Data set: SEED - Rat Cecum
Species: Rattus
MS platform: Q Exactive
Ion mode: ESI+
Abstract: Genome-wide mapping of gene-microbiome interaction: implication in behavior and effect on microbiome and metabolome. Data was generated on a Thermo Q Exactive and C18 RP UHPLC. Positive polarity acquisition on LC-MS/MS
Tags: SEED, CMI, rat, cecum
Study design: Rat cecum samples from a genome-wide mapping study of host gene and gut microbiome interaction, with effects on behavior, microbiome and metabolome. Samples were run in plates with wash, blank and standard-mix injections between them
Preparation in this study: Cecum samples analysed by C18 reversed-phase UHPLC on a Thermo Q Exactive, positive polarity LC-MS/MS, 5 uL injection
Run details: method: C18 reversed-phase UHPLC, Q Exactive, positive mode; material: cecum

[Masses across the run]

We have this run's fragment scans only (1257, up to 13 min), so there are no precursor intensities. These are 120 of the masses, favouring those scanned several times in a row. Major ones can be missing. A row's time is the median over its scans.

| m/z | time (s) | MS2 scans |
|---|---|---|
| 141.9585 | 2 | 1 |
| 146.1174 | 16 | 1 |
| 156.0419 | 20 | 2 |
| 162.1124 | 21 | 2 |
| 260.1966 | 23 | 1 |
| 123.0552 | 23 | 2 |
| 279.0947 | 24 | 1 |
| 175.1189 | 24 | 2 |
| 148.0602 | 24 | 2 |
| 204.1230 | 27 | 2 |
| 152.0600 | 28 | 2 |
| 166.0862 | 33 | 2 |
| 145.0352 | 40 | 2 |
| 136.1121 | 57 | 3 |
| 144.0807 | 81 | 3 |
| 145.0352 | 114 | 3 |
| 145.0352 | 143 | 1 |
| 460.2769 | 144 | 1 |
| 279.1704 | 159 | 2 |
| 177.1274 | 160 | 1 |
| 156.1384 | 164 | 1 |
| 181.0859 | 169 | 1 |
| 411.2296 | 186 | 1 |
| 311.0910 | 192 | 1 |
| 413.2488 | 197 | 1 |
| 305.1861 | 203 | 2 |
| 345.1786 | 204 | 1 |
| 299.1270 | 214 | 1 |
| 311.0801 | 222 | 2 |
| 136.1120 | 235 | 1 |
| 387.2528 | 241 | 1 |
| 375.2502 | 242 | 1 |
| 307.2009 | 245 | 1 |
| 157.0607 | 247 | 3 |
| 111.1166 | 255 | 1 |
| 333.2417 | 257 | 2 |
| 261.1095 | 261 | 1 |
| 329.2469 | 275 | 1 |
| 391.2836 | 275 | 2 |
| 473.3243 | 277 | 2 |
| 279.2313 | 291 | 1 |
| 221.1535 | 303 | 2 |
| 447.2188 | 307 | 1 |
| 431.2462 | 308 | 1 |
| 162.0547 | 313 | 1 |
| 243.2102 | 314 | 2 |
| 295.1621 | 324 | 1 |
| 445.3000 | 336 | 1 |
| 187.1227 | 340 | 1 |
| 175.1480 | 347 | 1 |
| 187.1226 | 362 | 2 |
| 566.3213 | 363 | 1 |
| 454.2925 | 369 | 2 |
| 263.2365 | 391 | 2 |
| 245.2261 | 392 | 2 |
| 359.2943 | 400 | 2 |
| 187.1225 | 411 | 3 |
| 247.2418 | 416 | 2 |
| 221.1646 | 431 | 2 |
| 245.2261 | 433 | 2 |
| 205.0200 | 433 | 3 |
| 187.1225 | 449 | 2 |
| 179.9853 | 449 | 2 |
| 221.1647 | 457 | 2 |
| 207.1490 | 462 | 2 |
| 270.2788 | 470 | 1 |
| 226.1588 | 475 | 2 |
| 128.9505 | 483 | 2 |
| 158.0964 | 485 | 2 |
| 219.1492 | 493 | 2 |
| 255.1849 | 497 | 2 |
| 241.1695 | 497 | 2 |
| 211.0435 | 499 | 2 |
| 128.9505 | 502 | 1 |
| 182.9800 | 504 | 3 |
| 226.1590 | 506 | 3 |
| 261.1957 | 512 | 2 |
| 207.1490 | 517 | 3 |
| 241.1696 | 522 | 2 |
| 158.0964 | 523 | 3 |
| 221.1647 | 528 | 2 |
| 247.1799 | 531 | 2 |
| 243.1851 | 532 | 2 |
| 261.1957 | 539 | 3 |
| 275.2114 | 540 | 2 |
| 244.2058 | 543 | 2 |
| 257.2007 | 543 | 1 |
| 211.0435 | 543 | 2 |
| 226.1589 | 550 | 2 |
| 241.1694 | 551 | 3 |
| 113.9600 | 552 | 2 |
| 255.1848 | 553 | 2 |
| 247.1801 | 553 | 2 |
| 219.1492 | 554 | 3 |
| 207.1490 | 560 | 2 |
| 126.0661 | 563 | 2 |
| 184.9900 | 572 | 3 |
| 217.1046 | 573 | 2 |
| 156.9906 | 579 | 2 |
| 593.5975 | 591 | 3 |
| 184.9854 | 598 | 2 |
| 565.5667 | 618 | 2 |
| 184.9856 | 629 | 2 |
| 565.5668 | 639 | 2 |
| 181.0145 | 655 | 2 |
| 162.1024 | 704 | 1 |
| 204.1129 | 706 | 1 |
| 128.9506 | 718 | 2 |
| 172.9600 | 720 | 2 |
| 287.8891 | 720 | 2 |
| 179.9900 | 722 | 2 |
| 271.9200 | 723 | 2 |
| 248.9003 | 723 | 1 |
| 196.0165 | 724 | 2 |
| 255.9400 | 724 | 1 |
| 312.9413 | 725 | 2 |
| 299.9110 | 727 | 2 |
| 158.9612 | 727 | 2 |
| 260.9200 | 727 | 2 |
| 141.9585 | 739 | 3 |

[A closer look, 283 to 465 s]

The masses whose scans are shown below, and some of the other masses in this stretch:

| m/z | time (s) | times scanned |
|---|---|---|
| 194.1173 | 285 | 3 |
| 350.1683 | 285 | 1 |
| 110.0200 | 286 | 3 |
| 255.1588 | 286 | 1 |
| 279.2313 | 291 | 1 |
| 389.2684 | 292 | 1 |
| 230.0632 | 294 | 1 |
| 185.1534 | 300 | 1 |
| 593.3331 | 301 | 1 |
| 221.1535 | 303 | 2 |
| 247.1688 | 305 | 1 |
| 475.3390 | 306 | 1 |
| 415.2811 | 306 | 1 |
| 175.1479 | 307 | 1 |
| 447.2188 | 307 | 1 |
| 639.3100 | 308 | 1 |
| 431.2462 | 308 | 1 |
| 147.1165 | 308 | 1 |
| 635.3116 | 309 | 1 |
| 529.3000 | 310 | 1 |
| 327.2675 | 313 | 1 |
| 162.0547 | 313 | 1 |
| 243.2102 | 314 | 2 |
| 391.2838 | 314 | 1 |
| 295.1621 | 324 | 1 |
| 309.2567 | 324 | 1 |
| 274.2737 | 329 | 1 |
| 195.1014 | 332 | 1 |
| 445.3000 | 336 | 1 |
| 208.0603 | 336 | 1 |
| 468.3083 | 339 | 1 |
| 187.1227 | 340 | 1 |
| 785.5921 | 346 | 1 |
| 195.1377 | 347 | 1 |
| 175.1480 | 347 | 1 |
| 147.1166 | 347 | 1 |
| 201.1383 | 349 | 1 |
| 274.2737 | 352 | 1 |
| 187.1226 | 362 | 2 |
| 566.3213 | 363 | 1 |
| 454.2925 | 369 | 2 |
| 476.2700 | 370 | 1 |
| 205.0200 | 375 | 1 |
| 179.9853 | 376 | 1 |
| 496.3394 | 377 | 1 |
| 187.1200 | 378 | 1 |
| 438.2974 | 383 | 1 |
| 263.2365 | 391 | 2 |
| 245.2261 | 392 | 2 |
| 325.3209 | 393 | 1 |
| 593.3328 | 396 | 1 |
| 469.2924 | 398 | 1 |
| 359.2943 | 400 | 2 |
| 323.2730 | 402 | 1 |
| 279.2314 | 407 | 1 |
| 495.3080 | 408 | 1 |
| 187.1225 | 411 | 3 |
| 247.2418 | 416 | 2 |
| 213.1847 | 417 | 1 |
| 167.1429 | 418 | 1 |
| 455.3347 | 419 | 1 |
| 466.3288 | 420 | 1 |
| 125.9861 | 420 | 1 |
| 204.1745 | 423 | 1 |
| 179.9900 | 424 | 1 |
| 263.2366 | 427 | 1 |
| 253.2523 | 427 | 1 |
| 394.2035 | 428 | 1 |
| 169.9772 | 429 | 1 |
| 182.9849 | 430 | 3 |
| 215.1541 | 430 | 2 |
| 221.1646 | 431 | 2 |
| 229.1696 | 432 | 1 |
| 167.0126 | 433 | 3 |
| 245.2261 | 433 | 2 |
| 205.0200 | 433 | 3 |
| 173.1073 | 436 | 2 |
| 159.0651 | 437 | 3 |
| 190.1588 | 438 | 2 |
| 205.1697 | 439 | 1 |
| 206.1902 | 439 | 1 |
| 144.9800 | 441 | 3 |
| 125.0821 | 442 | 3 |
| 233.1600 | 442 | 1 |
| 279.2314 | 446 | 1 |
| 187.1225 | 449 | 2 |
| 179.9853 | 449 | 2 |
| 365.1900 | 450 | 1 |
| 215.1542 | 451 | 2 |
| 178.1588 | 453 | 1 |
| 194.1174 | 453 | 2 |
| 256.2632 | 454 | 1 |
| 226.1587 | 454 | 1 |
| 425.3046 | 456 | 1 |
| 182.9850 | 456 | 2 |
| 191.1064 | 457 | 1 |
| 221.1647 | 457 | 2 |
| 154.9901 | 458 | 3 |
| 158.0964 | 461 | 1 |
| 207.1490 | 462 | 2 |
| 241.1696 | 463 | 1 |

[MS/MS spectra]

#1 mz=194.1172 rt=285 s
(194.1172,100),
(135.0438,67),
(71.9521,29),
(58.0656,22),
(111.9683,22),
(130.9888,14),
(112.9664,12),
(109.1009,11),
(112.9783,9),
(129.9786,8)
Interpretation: C11H16NO2+; most likely C11H16NO2 as [M]+. No structure assigned. (p = 0.79).
Peak assignments: 194.1172 C11H16NO2+ (precursor); 135.0438 C8H7O2+ (C3H9N lost); 109.1009 C8H13+ (C3H3NO2 lost); 58.0656 C3H8N+ (C8H8O2 lost)
Ranked candidates for C11H16NO2 [M]+: 0.48 (4-carboxyphenyl)methyl-trimethylazanium, C[N+](C)(C)Cc1ccc(C(=O)O)cc1; 0.03 (3-carboxyphenyl)methyl-trimethylazanium, C[N+](C)(C)Cc1cccc(C(=O)O)c1; 0.49 none of these

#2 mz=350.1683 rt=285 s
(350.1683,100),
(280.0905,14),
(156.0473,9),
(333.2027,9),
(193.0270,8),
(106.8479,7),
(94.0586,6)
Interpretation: Best ion formula, uncertain: C15H25N3NaO5+. This scan alone may not settle the call.

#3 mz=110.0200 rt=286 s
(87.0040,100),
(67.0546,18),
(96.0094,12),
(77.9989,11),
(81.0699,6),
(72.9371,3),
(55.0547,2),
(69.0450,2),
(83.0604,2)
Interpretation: Reads as inorganic or metal-containing ion. This scan alone may not settle the call. (p = 0.90)

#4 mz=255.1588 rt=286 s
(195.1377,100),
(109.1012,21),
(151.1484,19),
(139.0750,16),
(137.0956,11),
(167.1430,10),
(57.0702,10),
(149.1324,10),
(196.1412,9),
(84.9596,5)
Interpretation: C14H23O4+; most likely C14H22O4 as [M+H]+. No structure assigned. (p = 0.90).
Peak assignments: 195.1377 C12H19O2+ (C2H4O2 lost); 167.1430 C11H19O+ (C3H4O3 lost); 151.1484 C11H19+ (C3H4O4 lost); 149.1324 C11H17+ (C3H6O4 lost); 139.0750 C8H11O2+ (C6H12O2 lost); 137.0956 C9H13O+ (C5H10O3 lost); 109.1012 C8H13+ (C6H10O4 lost); 57.0702 C4H9+ (C10H14O4 lost)

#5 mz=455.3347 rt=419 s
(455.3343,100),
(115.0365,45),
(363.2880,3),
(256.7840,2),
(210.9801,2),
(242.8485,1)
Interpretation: Best ion formula, uncertain: C24H48NaO6+. (p = 0.84).
Peak assignments: 455.3343 C24H48NaO6+ (precursor); 115.0365 C3H8NaO3+

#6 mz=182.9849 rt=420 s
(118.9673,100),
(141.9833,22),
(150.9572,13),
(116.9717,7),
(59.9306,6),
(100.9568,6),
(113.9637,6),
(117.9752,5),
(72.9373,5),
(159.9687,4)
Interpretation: Reads as inorganic or metal-containing ion. (p = 0.80)

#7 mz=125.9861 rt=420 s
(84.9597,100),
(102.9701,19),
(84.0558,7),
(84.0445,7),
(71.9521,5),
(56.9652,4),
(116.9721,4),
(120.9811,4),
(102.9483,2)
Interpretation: Reads as calcium adduct ion (CaC3H4NO2+). (p = 0.65)

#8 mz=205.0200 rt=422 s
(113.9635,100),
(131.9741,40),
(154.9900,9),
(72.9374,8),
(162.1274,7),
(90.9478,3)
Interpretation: Reads as inorganic or metal-containing ion. (p = 0.80)

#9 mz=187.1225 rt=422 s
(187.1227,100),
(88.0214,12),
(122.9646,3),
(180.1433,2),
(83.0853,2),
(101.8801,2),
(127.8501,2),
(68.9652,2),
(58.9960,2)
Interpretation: The ion is C12H15N2+. This scan alone may not settle the call.

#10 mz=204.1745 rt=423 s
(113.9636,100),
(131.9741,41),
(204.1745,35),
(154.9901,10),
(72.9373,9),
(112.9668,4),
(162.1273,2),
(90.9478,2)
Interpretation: The ion is C14H22N+. Another ion of the same compound would help confirm this. Some main peaks are unassigned, so the spectrum may be mixed.

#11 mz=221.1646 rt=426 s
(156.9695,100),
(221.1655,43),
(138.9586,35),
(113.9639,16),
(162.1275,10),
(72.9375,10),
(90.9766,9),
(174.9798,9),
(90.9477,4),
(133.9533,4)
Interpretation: Reads as inorganic or metal-containing ion. (p = 0.80)

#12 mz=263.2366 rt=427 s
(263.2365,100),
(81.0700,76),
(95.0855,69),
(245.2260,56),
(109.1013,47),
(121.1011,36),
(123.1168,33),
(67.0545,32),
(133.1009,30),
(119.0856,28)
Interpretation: The ion is C18H31O+. (p = 1.00). Class: Fatty Acyls.
Peak assignments: 263.2365 C18H31O+ (precursor); 245.2260 C18H29+ (H2O lost); 133.1009 C10H13+ (C8H18O lost); 123.1168 C9H15+ (C9H16O lost); 121.1011 C9H13+ (C9H18O lost); 119.0856 C9H11+ (C9H20O lost); 109.1013 C8H13+ (C10H18O lost); 95.0855 C7H11+ (C11H20O lost); 81.0700 C6H9+ (C12H22O lost); 67.0545 C5H7+ (C13H24O lost)

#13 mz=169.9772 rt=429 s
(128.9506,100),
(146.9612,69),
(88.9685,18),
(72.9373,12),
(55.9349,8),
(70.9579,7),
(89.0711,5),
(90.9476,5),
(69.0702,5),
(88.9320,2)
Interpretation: Reads as inorganic or metal-containing ion. (p = 0.80)

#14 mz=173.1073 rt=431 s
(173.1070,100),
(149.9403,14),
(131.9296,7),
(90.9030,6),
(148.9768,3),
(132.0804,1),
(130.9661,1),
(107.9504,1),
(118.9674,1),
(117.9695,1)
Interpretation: Reads as inorganic or metal-containing ion. (p = 0.80)

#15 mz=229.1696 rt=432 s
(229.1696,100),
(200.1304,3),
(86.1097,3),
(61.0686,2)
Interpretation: C15H21N2+; most likely C15H20N2 as [M+H]+. No structure assigned. (p = 0.82).
Peak assignments: 229.1696 C15H21N2+ (precursor); 200.1304 C13H16N2+•

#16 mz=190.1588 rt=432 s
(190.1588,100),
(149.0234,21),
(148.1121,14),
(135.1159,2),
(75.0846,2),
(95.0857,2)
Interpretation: Best ion formula, uncertain: C13H20N+.

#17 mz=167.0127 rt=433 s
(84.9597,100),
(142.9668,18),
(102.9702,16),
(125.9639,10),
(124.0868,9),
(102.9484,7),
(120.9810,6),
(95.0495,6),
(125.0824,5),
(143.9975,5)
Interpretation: Reads as inorganic or metal-containing ion. (p = 0.80)

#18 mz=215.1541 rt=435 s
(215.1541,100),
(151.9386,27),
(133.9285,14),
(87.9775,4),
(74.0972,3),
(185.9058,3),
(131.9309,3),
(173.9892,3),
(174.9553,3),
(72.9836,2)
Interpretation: Reads as inorganic or metal-containing ion. (p = 0.80)

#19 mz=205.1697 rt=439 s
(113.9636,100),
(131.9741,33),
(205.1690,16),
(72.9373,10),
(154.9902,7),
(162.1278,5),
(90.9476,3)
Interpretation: Best ion formula, uncertain: C13H21N2+. This spectrum alone may not be enough to confirm it. Some main peaks are unassigned, so the spectrum may be mixed.

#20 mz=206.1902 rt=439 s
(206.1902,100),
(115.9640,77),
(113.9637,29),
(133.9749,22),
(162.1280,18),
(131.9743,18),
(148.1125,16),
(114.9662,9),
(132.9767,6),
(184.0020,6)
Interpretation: Best ion formula, uncertain: C14H24N+. Another ion of the same compound would help confirm this.

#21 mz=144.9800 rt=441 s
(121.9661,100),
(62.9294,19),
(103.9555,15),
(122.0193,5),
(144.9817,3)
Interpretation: Reads as inorganic or metal-containing ion. This scan alone may not settle the call. (p = 0.78)

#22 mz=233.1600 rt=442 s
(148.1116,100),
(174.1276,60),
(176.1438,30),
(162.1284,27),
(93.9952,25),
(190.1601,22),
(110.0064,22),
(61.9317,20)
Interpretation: No confident formula. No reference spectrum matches.

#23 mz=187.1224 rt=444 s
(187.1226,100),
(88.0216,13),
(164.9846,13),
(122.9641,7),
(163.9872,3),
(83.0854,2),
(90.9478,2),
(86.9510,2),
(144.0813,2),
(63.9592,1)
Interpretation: By mass alone: 144.0813 C10H10N+. No confident formula. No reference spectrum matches.

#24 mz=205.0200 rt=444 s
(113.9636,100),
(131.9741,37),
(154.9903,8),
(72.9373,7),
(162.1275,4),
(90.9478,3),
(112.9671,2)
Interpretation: Reads as inorganic or metal-containing ion. (p = 0.80)

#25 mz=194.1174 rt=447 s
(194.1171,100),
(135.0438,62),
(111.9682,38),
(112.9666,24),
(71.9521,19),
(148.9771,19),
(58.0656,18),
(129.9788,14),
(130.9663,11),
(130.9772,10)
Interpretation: C11H16NO2+; most likely C11H16NO2 as [M]+. No structure assigned.

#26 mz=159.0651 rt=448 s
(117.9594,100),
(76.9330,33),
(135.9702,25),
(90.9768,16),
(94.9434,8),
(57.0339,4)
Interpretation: Reads as inorganic or metal-containing ion. (p = 0.80)

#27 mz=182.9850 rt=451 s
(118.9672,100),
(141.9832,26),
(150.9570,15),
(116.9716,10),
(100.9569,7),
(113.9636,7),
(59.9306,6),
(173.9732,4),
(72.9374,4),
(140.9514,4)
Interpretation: Reads as inorganic or metal-containing ion. (p = 0.80)

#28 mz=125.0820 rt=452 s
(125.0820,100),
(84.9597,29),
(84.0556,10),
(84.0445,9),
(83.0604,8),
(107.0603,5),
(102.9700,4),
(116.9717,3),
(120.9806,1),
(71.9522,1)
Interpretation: Best ion formula, uncertain: C5H9N4+.

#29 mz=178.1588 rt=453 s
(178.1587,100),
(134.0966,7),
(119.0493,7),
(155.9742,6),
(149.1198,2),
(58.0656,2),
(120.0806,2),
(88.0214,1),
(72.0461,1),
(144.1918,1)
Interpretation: Best ion formula, uncertain: C12H20N+.

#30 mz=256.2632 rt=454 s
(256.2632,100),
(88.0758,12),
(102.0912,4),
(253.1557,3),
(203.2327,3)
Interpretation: C16H34NO+; most likely C16H33NO as [M+H]+. No structure assigned. (p = 0.89).
Peak assignments: 256.2632 C16H34NO+ (precursor); 102.0912 C5H12NO+ (C11H22 lost); 88.0758 C4H10NO+ (C12H24 lost)
Ranked candidates for C16H33NO [M+H]+: 0.35 4-Dodecylmorpholine, CCCCCCCCCCCCN1CCOCC1; 0.13 Palmitamide, CCCCCCCCCCCCCCCC(N)=O; 0.52 none of these

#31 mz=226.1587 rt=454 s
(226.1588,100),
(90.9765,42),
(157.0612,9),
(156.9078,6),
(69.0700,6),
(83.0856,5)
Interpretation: Best ion formula, uncertain: C16H20N+.

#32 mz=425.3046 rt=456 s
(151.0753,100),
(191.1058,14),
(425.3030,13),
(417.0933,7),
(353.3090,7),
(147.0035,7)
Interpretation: Best ion formula, uncertain: C28H41O3+. (p = 0.90).
Peak assignments: 425.3030 C28H41O3+ (precursor); 191.1058 C12H15O2+; 151.0753 C9H11O2+

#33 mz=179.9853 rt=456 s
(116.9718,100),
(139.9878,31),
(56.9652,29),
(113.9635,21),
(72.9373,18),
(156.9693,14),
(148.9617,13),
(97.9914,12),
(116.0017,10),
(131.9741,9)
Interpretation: Reads as inorganic or metal-containing ion. (p = 0.80)

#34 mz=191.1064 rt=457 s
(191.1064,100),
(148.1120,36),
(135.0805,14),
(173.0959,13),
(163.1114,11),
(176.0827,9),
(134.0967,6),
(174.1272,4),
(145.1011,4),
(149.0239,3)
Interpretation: C12H15O2+; most likely C12H14O2 as [M+H]+. No structure assigned. (p = 0.87).
Peak assignments: 191.1064 C12H15O2+ (precursor); 176.0827 C11H12O2+•; 173.0959 C12H13O+ (H2O lost); 163.1114 C11H15O+ (CO lost); 145.1011 C11H13+ (CH2O2 lost); 135.0805 C9H11O+ (C3H4O lost)
Ranked candidates for C12H14O2 [M+H]+: 0.05 5-methoxy-2,6-dimethyl-2,3-dihydroinden-1-one, COc1cc2c(cc1C)C(=O)C(C)C2; 0.03 Cc1cc2c(c(C)c1O)C(=O)C(C)C2 (in silico); 0.03 7-hydroxy-2,4,6-trimethyl-2,3-dihydroinden-1-one, Cc1cc(C)c2c(c1O)C(=O)C(C)C2; 0.89 none of these

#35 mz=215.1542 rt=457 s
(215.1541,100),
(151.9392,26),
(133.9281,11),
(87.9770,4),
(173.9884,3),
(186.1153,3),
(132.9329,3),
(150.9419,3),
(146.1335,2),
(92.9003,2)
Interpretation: Reads as inorganic or metal-containing ion. (p = 0.80)

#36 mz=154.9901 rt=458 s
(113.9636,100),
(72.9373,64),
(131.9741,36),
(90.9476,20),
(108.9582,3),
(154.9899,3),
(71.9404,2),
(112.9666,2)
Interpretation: Reads as inorganic or metal-containing ion. (p = 0.80)

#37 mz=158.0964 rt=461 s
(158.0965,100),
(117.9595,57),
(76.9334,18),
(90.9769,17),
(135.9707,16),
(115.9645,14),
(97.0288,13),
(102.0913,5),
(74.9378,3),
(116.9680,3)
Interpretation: Reads as inorganic or metal-containing ion. (p = 0.80)

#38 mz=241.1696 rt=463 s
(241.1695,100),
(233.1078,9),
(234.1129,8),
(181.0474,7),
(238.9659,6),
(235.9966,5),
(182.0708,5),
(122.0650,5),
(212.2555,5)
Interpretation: Best ion formula, uncertain: C16H21N2+. Another ion of the same compound would help confirm this.

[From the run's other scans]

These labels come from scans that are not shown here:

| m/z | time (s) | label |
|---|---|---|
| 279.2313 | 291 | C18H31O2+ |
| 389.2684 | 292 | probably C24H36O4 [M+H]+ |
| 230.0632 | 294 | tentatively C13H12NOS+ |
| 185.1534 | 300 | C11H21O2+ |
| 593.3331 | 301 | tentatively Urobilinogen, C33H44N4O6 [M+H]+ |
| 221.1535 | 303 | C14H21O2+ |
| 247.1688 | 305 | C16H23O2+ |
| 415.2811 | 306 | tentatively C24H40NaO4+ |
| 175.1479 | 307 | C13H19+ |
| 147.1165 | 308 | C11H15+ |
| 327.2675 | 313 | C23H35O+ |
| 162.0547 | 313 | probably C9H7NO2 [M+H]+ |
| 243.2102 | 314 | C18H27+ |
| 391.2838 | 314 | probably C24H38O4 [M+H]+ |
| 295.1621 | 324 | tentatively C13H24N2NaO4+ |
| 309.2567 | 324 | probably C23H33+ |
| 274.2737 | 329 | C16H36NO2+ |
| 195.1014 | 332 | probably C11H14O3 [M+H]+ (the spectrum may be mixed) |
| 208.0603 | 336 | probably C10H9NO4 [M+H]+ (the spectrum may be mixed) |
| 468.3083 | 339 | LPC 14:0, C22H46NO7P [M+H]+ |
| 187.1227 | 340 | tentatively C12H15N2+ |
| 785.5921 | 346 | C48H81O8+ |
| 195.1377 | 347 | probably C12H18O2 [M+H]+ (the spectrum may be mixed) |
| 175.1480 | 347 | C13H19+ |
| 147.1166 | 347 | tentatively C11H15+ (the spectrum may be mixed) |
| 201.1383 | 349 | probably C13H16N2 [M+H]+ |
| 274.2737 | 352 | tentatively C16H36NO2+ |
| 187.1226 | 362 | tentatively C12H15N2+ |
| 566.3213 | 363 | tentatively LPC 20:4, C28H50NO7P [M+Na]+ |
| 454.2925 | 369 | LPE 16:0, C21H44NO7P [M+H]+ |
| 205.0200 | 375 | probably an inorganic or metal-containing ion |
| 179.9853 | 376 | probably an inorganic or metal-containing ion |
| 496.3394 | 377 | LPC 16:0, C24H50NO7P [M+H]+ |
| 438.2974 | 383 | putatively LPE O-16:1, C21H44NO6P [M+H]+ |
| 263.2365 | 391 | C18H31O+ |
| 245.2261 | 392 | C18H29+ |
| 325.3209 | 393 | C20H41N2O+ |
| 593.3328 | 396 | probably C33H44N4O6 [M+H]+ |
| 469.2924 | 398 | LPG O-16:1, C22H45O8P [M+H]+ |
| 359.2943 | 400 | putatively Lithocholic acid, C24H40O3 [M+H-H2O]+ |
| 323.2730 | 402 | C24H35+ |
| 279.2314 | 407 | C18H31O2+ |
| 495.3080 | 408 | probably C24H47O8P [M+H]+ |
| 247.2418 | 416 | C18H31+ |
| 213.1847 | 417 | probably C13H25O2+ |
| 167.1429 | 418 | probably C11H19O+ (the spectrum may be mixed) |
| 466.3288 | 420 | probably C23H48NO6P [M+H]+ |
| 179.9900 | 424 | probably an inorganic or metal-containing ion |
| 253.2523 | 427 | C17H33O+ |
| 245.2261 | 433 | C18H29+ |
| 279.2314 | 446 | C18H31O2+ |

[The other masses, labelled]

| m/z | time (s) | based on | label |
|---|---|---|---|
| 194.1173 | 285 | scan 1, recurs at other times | probably C11H16NO2 [M]+ (perhaps background, or a peak's tail) |
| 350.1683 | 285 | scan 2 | tentatively C15H25N3NaO5+ |
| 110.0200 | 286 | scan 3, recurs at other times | probably an inorganic or metal-containing ion (perhaps background, or a peak's tail) |
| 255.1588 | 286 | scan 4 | probably C14H22O4 [M+H]+ |
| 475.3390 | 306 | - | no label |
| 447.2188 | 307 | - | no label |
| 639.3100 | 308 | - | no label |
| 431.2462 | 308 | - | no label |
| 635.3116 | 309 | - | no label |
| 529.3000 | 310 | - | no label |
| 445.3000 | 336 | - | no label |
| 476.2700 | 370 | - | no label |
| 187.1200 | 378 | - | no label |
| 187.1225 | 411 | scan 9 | probably C12H15N2+ |
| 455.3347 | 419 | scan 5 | tentatively C24H48NaO6+ |
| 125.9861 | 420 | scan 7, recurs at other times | probably a calcium adduct ion (perhaps background, or a peak's tail) |
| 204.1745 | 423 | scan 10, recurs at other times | probably C14H22N+ (the spectrum may be mixed) (perhaps background, or a peak's tail) |
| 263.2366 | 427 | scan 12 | C18H31O+ |
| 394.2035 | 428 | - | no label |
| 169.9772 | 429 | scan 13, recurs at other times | probably an inorganic or metal-containing ion (perhaps background, or a peak's tail) |
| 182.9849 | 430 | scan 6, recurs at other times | probably an inorganic or metal-containing ion (perhaps background, or a peak's tail) |
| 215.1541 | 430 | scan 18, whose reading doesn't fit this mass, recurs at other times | no label (perhaps background, or a peak's tail) |
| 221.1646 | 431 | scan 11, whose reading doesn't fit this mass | no label |
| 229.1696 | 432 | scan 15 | probably C15H20N2 [M+H]+ |
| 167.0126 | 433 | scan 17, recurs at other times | probably an inorganic or metal-containing ion (perhaps background, or a peak's tail) |
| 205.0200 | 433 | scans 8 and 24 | probably an inorganic or metal-containing ion |
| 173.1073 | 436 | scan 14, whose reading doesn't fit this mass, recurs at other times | no label (perhaps background, or a peak's tail) |
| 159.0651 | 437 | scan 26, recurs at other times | probably an inorganic or metal-containing ion (perhaps background, or a peak's tail) |
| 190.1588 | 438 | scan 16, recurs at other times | tentatively C13H20N+ (perhaps background, or a peak's tail) |
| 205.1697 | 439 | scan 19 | tentatively C13H21N2+ (the spectrum may be mixed) |
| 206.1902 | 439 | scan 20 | tentatively C14H24N+ |
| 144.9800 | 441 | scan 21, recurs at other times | probably an inorganic or metal-containing ion (perhaps background, or a peak's tail) |
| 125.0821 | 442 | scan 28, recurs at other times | tentatively C5H9N4+ (perhaps background, or a peak's tail) |
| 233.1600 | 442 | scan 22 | no label |
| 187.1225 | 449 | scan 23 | no label |
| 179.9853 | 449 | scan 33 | probably an inorganic or metal-containing ion |
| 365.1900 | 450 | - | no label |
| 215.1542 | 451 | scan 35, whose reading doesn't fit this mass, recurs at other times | no label (perhaps background, or a peak's tail) |
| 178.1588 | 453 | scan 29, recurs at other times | tentatively C12H20N+ (perhaps background, or a peak's tail) |
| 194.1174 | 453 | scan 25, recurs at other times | probably C11H16NO2 [M]+ (perhaps background, or a peak's tail) |
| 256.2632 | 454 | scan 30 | probably C16H33NO [M+H]+ |
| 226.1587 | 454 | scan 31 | tentatively C16H20N+ |
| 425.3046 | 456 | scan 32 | tentatively C28H41O3+ |
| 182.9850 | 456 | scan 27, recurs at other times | probably an inorganic or metal-containing ion (perhaps background, or a peak's tail) |
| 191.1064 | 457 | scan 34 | probably C12H14O2 [M+H]+ |
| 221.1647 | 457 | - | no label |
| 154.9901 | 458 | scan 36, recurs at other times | probably an inorganic or metal-containing ion (perhaps background, or a peak's tail) |
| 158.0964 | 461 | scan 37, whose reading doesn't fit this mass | no label |
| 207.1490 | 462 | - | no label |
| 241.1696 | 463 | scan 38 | tentatively C16H21N2+ |